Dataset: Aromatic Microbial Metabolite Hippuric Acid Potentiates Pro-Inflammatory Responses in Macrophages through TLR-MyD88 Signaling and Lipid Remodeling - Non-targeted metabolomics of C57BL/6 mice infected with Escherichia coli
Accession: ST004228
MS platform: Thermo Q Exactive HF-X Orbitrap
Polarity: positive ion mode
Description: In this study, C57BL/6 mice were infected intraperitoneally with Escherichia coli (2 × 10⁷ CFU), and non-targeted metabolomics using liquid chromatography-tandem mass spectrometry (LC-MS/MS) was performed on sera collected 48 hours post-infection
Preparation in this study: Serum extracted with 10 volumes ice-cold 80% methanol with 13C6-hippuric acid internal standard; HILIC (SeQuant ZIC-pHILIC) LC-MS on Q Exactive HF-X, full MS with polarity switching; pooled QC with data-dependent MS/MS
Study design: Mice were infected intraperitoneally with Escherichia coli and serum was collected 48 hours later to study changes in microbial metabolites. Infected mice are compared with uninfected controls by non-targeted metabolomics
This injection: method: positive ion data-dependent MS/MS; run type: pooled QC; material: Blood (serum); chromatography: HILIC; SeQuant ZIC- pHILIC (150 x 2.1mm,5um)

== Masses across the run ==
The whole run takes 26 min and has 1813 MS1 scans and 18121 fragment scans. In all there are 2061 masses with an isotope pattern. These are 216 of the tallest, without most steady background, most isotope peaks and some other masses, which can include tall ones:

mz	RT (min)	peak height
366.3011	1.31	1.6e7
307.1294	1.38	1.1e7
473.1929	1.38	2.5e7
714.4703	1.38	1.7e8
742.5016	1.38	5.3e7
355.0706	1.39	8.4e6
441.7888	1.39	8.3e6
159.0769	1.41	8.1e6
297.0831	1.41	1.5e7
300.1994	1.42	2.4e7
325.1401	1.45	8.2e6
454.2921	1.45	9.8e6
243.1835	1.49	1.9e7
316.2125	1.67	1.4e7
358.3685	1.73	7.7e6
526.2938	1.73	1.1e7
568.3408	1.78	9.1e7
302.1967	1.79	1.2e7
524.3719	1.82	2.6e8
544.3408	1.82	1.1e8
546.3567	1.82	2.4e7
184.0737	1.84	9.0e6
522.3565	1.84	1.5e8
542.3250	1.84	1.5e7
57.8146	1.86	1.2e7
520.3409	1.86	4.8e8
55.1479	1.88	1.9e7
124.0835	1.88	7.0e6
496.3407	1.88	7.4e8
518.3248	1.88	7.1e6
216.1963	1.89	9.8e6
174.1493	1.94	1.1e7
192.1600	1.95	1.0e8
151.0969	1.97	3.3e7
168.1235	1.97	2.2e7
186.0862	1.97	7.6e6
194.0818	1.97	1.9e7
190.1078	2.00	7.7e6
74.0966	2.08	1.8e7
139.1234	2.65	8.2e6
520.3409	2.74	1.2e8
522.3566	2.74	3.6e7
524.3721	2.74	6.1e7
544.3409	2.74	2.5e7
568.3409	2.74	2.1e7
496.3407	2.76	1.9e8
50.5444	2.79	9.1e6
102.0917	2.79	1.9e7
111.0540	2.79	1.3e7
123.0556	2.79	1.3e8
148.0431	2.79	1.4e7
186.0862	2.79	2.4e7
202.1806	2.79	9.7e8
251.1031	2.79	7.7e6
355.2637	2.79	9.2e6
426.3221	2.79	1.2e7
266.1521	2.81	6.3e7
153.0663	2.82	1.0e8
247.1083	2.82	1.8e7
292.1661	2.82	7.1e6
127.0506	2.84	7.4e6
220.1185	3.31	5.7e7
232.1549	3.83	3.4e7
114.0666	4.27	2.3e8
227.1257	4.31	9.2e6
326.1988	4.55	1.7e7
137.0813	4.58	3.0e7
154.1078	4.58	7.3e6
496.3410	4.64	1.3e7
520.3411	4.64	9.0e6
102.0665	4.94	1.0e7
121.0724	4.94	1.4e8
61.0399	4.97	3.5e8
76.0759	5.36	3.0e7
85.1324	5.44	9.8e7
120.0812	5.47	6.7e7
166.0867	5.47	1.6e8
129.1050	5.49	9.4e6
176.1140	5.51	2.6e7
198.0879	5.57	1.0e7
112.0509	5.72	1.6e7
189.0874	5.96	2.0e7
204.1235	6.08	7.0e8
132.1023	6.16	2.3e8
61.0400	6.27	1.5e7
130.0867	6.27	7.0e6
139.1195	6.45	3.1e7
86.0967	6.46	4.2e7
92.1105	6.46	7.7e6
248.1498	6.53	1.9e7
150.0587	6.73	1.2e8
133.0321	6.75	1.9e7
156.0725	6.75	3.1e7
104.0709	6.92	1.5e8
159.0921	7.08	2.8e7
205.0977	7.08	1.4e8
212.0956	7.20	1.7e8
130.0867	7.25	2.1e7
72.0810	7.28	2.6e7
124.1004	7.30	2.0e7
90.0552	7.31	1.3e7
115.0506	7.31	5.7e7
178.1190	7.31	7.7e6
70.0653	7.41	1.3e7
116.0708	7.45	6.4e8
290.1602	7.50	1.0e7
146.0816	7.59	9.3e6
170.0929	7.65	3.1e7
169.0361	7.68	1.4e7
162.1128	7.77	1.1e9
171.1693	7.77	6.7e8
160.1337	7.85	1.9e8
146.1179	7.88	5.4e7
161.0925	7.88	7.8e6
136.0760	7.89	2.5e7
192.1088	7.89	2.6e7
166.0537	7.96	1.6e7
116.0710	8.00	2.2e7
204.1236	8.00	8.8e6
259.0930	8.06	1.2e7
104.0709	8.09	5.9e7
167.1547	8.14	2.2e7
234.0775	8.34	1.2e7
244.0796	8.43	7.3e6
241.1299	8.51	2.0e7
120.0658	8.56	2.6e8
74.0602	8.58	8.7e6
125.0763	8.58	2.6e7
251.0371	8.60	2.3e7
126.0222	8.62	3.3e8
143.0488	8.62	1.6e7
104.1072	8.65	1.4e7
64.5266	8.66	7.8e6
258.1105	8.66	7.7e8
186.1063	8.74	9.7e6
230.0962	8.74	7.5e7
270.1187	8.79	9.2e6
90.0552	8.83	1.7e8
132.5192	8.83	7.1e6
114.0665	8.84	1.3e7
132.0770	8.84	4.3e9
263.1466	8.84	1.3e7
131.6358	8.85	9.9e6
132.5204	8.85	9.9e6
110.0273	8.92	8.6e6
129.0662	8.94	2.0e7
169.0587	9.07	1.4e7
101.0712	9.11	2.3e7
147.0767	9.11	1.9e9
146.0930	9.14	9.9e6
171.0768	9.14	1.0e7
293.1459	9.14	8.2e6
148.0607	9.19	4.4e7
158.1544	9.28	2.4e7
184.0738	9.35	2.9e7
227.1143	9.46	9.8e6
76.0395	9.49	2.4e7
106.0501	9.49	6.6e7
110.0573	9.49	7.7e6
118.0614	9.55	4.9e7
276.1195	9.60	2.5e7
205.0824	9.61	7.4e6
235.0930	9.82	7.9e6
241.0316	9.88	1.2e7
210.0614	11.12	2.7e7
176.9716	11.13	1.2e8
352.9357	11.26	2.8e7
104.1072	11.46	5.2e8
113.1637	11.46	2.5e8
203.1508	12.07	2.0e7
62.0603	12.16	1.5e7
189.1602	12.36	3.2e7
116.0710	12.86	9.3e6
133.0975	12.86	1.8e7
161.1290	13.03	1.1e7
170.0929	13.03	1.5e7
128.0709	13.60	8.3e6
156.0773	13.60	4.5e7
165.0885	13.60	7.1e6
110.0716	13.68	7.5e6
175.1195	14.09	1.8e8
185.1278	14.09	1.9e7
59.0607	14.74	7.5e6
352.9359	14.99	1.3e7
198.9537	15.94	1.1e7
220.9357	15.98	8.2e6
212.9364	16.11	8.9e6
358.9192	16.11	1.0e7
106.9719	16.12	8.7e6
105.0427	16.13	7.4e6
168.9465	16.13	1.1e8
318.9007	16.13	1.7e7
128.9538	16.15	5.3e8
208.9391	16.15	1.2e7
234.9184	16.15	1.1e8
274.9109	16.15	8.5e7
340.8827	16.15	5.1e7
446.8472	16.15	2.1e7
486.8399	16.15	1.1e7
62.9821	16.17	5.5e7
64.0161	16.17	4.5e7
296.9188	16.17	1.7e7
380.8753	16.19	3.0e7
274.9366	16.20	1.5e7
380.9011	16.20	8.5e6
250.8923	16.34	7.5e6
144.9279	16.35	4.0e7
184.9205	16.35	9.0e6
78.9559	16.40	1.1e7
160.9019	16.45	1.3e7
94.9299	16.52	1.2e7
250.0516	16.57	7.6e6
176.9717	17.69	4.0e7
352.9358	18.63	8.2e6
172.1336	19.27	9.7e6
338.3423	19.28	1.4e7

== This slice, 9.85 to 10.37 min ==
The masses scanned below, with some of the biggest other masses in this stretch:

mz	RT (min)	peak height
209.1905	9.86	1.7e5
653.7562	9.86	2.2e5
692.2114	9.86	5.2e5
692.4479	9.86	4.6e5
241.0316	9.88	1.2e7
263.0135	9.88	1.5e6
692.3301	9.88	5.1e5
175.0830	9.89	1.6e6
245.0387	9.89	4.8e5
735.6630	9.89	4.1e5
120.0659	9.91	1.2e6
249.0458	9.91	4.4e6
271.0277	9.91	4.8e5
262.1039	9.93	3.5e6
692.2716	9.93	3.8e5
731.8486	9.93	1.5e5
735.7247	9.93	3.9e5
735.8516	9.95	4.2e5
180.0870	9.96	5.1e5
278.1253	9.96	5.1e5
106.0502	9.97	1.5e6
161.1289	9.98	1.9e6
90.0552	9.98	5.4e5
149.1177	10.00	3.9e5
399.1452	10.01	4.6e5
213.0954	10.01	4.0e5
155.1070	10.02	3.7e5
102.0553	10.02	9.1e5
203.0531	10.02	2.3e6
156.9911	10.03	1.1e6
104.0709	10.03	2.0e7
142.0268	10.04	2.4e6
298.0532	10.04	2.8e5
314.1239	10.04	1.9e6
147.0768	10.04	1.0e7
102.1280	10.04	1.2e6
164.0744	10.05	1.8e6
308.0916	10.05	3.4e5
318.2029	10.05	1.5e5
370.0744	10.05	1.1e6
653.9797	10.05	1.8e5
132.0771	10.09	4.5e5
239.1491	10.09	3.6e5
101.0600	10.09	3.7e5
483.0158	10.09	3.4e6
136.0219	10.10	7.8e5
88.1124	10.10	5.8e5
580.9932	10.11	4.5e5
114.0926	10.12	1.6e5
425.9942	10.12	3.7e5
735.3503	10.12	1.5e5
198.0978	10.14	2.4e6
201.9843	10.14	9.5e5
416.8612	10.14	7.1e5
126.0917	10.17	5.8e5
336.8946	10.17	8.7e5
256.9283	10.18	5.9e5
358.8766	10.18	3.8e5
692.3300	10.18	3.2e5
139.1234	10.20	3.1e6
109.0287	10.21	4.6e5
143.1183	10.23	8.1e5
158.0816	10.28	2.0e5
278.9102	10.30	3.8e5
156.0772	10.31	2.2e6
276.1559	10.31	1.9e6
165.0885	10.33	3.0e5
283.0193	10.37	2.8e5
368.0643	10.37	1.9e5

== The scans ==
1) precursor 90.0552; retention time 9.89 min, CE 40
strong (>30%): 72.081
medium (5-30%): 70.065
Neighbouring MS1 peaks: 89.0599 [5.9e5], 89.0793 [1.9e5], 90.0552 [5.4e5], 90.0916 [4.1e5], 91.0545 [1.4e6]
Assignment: Ion formula C3H8NO2+; adduct and structure open. Much of the strong signal is not assigned to this ion.

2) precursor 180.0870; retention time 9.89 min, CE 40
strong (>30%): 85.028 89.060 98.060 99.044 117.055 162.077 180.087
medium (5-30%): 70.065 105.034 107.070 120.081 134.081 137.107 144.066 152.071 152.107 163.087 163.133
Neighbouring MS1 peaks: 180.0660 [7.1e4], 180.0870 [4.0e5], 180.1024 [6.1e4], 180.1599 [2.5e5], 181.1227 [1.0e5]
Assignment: Ion C6H14NO5+, likely [M+H]+ of C6H13NO5; structure open. (p = 0.93). Class: Carboxylic acids and derivatives.
Ranked candidates for C6H13NO5 [M+H]+:
  2-amino-4,5-dihydroxy-4-(hydroxymethyl)pentanoic acid, NC(CC(O)(CO)CO)C(=O)O: 4%
  NC(C(=O)O)C(O)CC(O)CO (in silico): 3%
  2-amino-4,5,6-trihydroxyhexanoic acid, NC(CC(O)C(O)CO)C(=O)O (in silico): 3%
  something else: 90%
Peaks:
  70.065 C4H8N+
  85.028 C4H5O2+
  89.060 C4H9O2+ (C2H5NO3 lost)
  98.060 C5H8NO+
  99.044 C5H7O2+
  107.070 C4H11O3+ (C2H3NO2 lost)
  117.055 C5H9O3+ (CH5NO2 lost)
  134.081 C5H12NO3+ (CH2O2 lost)
  144.066 C6H10NO3+ (2 H2O lost)
  162.077 C6H12NO4+ (H2O lost)
  180.087 C6H14NO5+ precursor

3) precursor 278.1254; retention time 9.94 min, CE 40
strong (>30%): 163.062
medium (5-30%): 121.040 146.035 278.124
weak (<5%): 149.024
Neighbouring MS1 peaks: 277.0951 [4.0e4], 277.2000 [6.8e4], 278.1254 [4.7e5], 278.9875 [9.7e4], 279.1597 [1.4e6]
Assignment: Likely Queuine, Nc1nc2[nH]cc(CNC3C=CC(O)C3O)c2c(=O)[nH]1 (C12H15N5O3, [M+H]+). (p = 0.83). Class: Pyrrolopyrimidines.
Ranked candidates for C12H15N5O3 [M+H]+:
  Queuine, Nc1nc2[nH]cc(CNC3C=CC(O)C3O)c2c(=O)[nH]1: 83%
  something else: 17%
Peaks:
  121.040 C6H5N2O+
  146.035 C7H4N3O+
  163.062 C7H7N4O+ from *Cc1c[nH]c2nc(N)[nH]c(=O)c12
  278.124 C12H16N5O3+ precursor

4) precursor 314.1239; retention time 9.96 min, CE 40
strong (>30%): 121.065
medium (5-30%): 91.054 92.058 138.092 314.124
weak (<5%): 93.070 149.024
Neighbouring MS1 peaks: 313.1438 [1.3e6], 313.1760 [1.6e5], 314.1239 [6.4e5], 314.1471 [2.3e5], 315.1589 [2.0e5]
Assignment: Ion formula C14H20NO7+; adduct and structure open. (p = 0.99). Class: Organooxygen compounds.
Peaks:
  91.054 C7H7+
  121.065 C8H9O+
  138.092 C8H12NO+
  149.024 C8H5O3+
  314.124 C14H20NO7+ precursor

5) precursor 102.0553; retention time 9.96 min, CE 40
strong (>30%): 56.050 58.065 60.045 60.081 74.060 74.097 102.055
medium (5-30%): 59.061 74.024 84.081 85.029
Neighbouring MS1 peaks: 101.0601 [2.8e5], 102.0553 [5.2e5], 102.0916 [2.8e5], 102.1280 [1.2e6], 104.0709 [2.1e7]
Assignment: Ion formula C4H8NO2+; adduct and structure open. May be an in-source fragment. (p = 1.00).
Peaks:
  56.050 C3H6N+ (CH2O2 lost)
  58.065 C3H8N+ (CO2 lost)
  60.045 C2H6NO+ (C2H2O lost)
  74.024 C2H4NO2+ (C2H4 lost)
  74.060 C3H8NO+ (CO lost)
  85.029 C4H5O2+ (NH3 lost)
  102.055 C4H8NO2+ precursor

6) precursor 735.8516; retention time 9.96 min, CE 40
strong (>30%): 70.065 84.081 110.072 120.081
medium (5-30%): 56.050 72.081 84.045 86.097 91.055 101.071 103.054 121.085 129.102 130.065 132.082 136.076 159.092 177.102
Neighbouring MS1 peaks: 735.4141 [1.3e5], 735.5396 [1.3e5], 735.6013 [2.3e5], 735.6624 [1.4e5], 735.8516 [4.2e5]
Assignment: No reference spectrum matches. Formula: undetermined. Small ions: 159.092 C10H11N2+, 136.076 C8H10NO+, 132.082 C9H10N+, 130.065 C9H8N+, 129.102 C6H13N2O+, 120.081 C8H10N+, 110.072 C5H8N3+, 103.054 C8H7+, 101.071 C4H9N2O+, 91.055 C7H7+, 86.097 C5H12N+, 84.081 C5H10N+, 84.045 C4H6NO+, 72.081 C4H10N+, 70.065 C4H8N+, 56.050 C3H6N+. The spectrum may be mixed.

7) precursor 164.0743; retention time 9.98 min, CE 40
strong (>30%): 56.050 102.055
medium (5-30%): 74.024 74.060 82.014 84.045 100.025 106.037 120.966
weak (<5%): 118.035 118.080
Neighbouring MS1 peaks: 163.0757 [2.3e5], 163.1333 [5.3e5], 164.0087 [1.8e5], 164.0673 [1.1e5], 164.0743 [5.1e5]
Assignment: [M]+, C6H14NO2S, C[S+](C)CCC(N)C(=O)O, S-methylmethionine [level 2]. Class: Carboxylic acids and derivatives.
Peaks:
  56.050 C3H6N+
  74.024 C2H4NO2+ (C4H10S lost)
  74.060 C3H8NO+ (C3H6OS lost)
  84.045 C4H6NO+
  102.055 C4H8NO2+ from *CCC(N)C(=O)O

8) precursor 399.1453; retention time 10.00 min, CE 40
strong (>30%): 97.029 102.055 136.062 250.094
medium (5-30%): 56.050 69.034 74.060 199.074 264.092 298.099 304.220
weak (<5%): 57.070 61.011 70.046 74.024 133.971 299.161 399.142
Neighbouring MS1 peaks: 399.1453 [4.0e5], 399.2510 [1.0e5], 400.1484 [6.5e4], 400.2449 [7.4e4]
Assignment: [M]+, C15H23N6O5S, C[S+](CCC(N)C(=O)O)CC1OC(n2cnc3c(N)ncnc32)C(O)C1O, S-adenosyl-L-methionine [level 2]. (Nucleosides, nucleotides, and analogues / 5-deoxyribonucleosides).
Peaks:
  56.050 C3H6N+
  61.011 C2H5S+
  69.034 C4H5O+
  74.024 C2H4NO2+
  74.060 C3H8NO+
  97.029 C5H5O2+
  102.055 C4H8NO2+ from *CCC(N)C(=O)O
  136.062 C5H6N5+ protonated adenine
  250.094 C10H12N5O3+ from *CC1OC(n2cnc3c(N)ncnc32)C(O)C1O
  264.092 C11H14N5OS+
  399.142 C15H23N6O5S+ precursor

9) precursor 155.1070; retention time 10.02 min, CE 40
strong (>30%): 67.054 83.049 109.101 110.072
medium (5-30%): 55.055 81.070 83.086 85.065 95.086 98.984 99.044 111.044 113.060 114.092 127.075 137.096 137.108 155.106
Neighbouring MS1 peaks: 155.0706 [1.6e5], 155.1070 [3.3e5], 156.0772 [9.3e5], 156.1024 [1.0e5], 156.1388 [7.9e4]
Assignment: Ion C9H15O2+, likely [M+H]+ of C9H14O2; structure open. (p = 0.84) The spectrum may be mixed.
Ranked candidates for C9H14O2 [M+H]+:
  5-pentyl-3H-furan-2-one, CCCCCC1=CCC(=O)O1: 6%
  something else: 94%
Peaks:
  55.055 C4H7+
  67.054 C5H7+ (C4H8O2 lost)
  81.070 C6H9+ (C3H6O2 lost)
  83.049 C5H7O+ (C4H8O lost)
  83.086 C6H11+ (C3H4O2 lost)
  85.065 C5H9O+ (C4H6O lost)
  95.086 C7H11+ (C2H4O2 lost)
  99.044 C5H7O2+ (C4H8 lost)
  109.101 C8H13+ (CH2O2 lost)
  111.044 C6H7O2+ (C3H8 lost)
  113.060 C6H9O2+ (C3H6 lost)
  127.075 C7H11O2+ (C2H4 lost)
  137.096 C9H13O+ (H2O lost)
  155.106 C9H15O2+ precursor

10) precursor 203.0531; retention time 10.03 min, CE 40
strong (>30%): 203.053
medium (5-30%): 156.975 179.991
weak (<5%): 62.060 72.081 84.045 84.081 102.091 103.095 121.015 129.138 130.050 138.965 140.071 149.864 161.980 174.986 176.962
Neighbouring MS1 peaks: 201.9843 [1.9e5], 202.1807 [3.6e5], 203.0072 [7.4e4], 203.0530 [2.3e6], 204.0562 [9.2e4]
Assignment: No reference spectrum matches. Formula: undetermined. Small ions: 130.050 C5H8NO3+, 84.045 C4H6NO+.

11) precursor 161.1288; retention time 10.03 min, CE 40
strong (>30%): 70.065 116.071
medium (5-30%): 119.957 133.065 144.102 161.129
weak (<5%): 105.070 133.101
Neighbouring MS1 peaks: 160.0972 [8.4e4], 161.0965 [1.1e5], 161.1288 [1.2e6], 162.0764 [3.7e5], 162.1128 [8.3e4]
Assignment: Ion formula C7H17N2O2+; adduct and structure open. (p = 1.00). Class: Carboxylic acids and derivatives.
Peaks:
  70.065 C4H8N+ (C3H9NO2 lost)
  116.071 C5H10NO2+ (C2H7N lost)
  144.102 C7H14NO2+ (NH3 lost)
  161.129 C7H17N2O2+ precursor

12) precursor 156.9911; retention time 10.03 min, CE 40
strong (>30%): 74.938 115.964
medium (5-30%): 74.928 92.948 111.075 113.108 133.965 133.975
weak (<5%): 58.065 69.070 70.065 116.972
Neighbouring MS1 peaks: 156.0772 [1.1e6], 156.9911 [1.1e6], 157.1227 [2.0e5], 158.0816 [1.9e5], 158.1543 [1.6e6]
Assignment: Likely inorganic or metal-containing ion. (p = 0.80)

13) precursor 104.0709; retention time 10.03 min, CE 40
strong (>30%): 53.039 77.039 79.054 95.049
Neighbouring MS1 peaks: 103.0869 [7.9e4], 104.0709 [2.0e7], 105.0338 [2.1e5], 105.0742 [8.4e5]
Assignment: Ion formula probably C4H10NO2+. Much of the strong signal is not assigned to this ion.

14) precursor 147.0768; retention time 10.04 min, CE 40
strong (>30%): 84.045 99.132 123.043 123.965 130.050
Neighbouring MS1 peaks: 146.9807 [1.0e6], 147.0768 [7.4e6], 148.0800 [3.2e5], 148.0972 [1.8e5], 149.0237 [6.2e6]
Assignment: Ion C5H11N2O3+, likely [M+H]+ of C5H10N2O3; structure open. (p = 0.77).
Ranked candidates for C5H10N2O3 [M+H]+:
  Glutamine, NC(=O)CCC(N)C(=O)O: 36%
  something else: 64%
Peaks:
  84.045 C4H6NO+ (CH5NO2 lost)
  130.050 C5H8NO3+ (NH3 lost)

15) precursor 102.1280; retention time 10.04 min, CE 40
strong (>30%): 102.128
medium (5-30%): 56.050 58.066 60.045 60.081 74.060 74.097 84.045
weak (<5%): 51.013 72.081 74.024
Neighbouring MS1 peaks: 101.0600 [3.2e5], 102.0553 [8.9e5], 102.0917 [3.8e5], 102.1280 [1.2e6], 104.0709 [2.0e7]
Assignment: Ion formula C6H16N+; adduct and structure open. The spectrum may be mixed.

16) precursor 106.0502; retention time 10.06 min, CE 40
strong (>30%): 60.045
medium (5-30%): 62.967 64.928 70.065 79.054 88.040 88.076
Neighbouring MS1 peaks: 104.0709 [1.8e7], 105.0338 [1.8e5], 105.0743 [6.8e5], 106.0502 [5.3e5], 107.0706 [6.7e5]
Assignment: Likely SERINE, NC(CO)C(=O)O (C3H7NO3, [M+H]+). (p = 0.83). Class: Carboxylic acids and derivatives.
Ranked candidates for C3H7NO3 [M+H]+:
  SERINE, NC(CO)C(=O)O: 83%
  something else: 17%
Peaks:
  60.045 C2H6NO+ (CH2O2 lost)
  88.040 C3H6NO2+ (H2O lost)

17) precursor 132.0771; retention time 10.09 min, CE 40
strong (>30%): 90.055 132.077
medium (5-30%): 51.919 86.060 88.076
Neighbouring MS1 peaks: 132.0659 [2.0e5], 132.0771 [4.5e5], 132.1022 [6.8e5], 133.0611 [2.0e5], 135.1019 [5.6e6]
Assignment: Ion C4H10N3O2+, likely [M+H]+ of C4H9N3O2; structure open. (p = 0.93). Class: Carboxylic acids and derivatives.
Ranked candidates for C4H9N3O2 [M+H]+:
  Creatine, CN(CC(=O)O)C(=N)N: 48%
  something else: 52%
Peaks:
  90.055 C3H8NO2+ (CH2N2 lost)
  132.077 C4H10N3O2+ precursor

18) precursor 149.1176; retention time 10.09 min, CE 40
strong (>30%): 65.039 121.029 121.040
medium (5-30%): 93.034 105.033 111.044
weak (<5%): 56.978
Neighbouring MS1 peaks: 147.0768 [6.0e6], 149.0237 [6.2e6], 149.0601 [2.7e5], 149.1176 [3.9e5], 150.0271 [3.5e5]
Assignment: Ion formula probably C7H17O3+. The spectrum may be mixed.

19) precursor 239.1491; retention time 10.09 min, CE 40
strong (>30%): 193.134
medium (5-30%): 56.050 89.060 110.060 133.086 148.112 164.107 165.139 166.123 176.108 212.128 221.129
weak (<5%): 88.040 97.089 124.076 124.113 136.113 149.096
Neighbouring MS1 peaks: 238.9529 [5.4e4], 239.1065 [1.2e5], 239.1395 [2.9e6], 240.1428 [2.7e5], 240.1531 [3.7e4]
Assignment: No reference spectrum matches. Formula: undetermined. Small ions: 166.123 C10H16NO+, 165.139 C10H17N2+, 164.107 C10H14NO+, 133.086 C6H13O3+, 110.060 C6H8NO+, 89.060 C4H9O2+, 56.050 C3H6N+. The spectrum may be mixed.

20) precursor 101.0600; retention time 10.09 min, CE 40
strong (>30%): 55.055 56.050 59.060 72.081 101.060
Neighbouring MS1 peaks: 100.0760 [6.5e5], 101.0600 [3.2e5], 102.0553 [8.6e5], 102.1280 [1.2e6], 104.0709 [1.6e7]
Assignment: Ion formula C5H9O2+; adduct and structure open. May be an in-source fragment. The spectrum may be mixed.

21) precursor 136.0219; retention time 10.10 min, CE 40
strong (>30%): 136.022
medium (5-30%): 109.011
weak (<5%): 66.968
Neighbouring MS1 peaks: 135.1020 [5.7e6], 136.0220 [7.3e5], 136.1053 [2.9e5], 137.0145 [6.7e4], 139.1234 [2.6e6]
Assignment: Ion formula probably C7H6NS+. This scan alone may not settle the call. (p = 0.83).
Peaks:
  109.011 C6H5S+ (HCN lost)
  136.022 C7H6NS+ precursor

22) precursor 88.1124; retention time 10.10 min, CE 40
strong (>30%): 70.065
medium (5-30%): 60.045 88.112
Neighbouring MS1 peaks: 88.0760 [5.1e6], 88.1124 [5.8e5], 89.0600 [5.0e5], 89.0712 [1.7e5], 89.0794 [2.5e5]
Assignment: Ion formula probably C5H14N+. The spectrum may be mixed.

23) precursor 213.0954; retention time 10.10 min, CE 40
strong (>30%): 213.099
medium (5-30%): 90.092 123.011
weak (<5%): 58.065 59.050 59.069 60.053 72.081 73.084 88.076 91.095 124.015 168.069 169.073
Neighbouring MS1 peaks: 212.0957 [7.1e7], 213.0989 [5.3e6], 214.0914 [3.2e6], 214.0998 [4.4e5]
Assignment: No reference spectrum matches. Formula: undetermined. Small ions: 90.092 C4H12NO+, 88.076 C4H10NO+, 59.050 C3H7O+, 58.065 C3H8N+. The spectrum may be mixed.

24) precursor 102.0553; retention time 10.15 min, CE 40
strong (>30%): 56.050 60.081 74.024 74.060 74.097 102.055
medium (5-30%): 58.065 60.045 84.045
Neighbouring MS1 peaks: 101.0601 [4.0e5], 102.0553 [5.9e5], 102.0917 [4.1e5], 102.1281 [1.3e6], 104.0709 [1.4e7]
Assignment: Ion formula C4H8NO2+; adduct and structure open. May be an in-source fragment. (p = 1.00) The spectrum may be mixed.
Peaks:
  56.050 C3H6N+ (CH2O2 lost)
  58.065 C3H8N+ (CO2 lost)
  60.045 C2H6NO+ (C2H2O lost)
  74.024 C2H4NO2+ (C2H4 lost)
  74.060 C3H8NO+ (CO lost)
  84.045 C4H6NO+ (H2O lost)
  102.055 C4H8NO2+ precursor

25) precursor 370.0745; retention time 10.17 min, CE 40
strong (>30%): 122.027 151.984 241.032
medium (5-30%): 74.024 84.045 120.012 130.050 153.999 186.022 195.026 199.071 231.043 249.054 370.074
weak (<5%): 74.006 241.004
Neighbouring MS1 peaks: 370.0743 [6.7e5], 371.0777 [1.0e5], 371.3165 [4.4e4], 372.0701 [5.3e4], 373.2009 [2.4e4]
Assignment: Tentatively NC(CCC(=O)NC(CSSCC(N)C(=O)O)C(=O)O)C(=O)O (C11H19N3O7S2, [M+H]+). (p = 0.62). Class: Carboxylic acids and derivatives.
Ranked candidates for C11H19N3O7S2 [M+H]+:
  NC(CCC(=O)NC(CSSCC(N)C(=O)O)C(=O)O)C(=O)O: 62%
  something else: 38%
Peaks:
  74.006 C2H4NS+
  74.024 C2H4NO2+
  84.045 C4H6NO+
  120.012 C3H6NO2S+
  122.027 C3H8NO2S+
  130.050 C5H8NO3+
  186.022 C7H8NO3S+
  199.071 C8H11N2O4+
  231.043 C8H11N2O4S+
  241.032 C6H13N2O4S2+
  249.054 C8H13N2O5S+
  370.074 C11H20N3O7S2+ precursor

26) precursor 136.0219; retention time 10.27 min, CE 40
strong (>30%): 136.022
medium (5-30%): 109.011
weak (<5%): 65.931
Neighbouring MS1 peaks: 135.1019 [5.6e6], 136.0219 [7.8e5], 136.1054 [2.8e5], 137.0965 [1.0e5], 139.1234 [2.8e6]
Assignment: Ion formula C7H6NS+; adduct and structure open. This scan alone may not settle the call. (p = 0.90).
Peaks:
  109.011 C6H5S+ (HCN lost)
  136.022 C7H6NS+ precursor

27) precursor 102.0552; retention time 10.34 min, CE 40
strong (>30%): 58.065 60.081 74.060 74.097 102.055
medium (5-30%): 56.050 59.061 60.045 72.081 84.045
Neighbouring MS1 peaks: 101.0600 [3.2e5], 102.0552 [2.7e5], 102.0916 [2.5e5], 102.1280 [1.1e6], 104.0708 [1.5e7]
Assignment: Ion C4H8NO2+, likely [M+H]+ of C4H7NO2; structure open. The spectrum may be mixed.

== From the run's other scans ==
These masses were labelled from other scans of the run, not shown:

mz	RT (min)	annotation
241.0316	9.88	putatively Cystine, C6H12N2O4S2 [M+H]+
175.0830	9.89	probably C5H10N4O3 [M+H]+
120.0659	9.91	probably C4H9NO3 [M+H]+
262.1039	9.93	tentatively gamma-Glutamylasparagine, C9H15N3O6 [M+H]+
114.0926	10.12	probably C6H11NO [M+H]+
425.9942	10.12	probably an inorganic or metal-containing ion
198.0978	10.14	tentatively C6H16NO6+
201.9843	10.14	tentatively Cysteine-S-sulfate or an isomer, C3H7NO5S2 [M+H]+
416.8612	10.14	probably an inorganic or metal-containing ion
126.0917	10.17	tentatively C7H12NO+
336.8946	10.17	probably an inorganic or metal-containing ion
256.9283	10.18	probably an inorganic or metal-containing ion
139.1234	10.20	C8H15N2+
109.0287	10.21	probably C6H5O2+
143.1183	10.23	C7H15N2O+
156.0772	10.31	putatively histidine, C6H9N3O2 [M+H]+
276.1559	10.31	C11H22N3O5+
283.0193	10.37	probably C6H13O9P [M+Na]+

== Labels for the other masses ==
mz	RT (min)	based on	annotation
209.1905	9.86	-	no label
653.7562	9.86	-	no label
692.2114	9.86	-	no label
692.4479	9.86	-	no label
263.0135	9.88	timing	probably [M+Na]+ of the molecule that gives 241.0316 (putatively Cystine)
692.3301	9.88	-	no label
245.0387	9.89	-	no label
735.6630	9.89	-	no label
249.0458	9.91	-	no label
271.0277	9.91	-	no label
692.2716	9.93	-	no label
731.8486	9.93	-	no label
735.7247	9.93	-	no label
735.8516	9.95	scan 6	no label
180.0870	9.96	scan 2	probably C6H13NO5 [M+H]+
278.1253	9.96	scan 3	likely Queuine, C12H15N5O3 [M+H]+
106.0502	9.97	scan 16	likely SERINE, C3H7NO3 [M+H]+
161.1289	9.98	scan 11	C7H17N2O2+
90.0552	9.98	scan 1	probably C3H8NO2+ (the spectrum may be mixed)
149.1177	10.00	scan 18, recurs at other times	tentatively C7H17O3+ (the spectrum may be mixed) (perhaps background, or a peak's tail)
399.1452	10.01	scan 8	putatively S-adenosyl-L-methionine, C15H23N6O5S [M]+
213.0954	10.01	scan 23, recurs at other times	no label (perhaps background, or a peak's tail)
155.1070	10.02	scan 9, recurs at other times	probably C9H14O2 [M+H]+ (the spectrum may be mixed) (perhaps background, or a peak's tail)
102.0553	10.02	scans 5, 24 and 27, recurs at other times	probably C4H7NO2 [M+H]+ (the spectrum may be mixed) (perhaps background, or a peak's tail)
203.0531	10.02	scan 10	no label
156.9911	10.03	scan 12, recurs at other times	probably an inorganic or metal-containing ion (perhaps background, or a peak's tail)
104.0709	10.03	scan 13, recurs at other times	tentatively C4H10NO2+ (the spectrum may be mixed) (perhaps background, or a peak's tail)
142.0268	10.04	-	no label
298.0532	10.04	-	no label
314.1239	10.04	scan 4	C14H20NO7+
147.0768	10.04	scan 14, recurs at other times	probably C5H10N2O3 [M+H]+ (perhaps background, or a peak's tail)
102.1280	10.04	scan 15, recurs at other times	probably C6H16N+ (the spectrum may be mixed) (perhaps background, or a peak's tail)
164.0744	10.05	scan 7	putatively S-methylmethionine, C6H14NO2S [M]+
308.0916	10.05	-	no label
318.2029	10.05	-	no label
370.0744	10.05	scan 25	tentatively NC(CCC(=O)NC(CSSCC(N)C(=O)O)C(=O)O)C(=O)O, C11H19N3O7S2 [M+H]+
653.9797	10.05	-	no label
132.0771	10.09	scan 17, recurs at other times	probably C4H9N3O2 [M+H]+ (perhaps background, or a peak's tail)
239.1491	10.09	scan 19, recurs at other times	no label (perhaps background, or a peak's tail)
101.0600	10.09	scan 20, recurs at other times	probably C5H9O2+ (the spectrum may be mixed) (perhaps background, or a peak's tail)
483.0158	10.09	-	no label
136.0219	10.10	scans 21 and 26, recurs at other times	tentatively C7H6NS+ (perhaps background, or a peak's tail)
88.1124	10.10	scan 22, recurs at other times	tentatively C5H14N+ (the spectrum may be mixed) (perhaps background, or a peak's tail)
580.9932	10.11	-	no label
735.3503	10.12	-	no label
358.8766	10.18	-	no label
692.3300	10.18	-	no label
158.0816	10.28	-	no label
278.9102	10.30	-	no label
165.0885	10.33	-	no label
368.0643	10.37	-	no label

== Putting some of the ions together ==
- At 9.88 min, 2 masses probably come from one molecule, putatively Cystine (C6H12N2O4S2): 241.0316 [M+H]+ and 263.0135 [M+Na]+.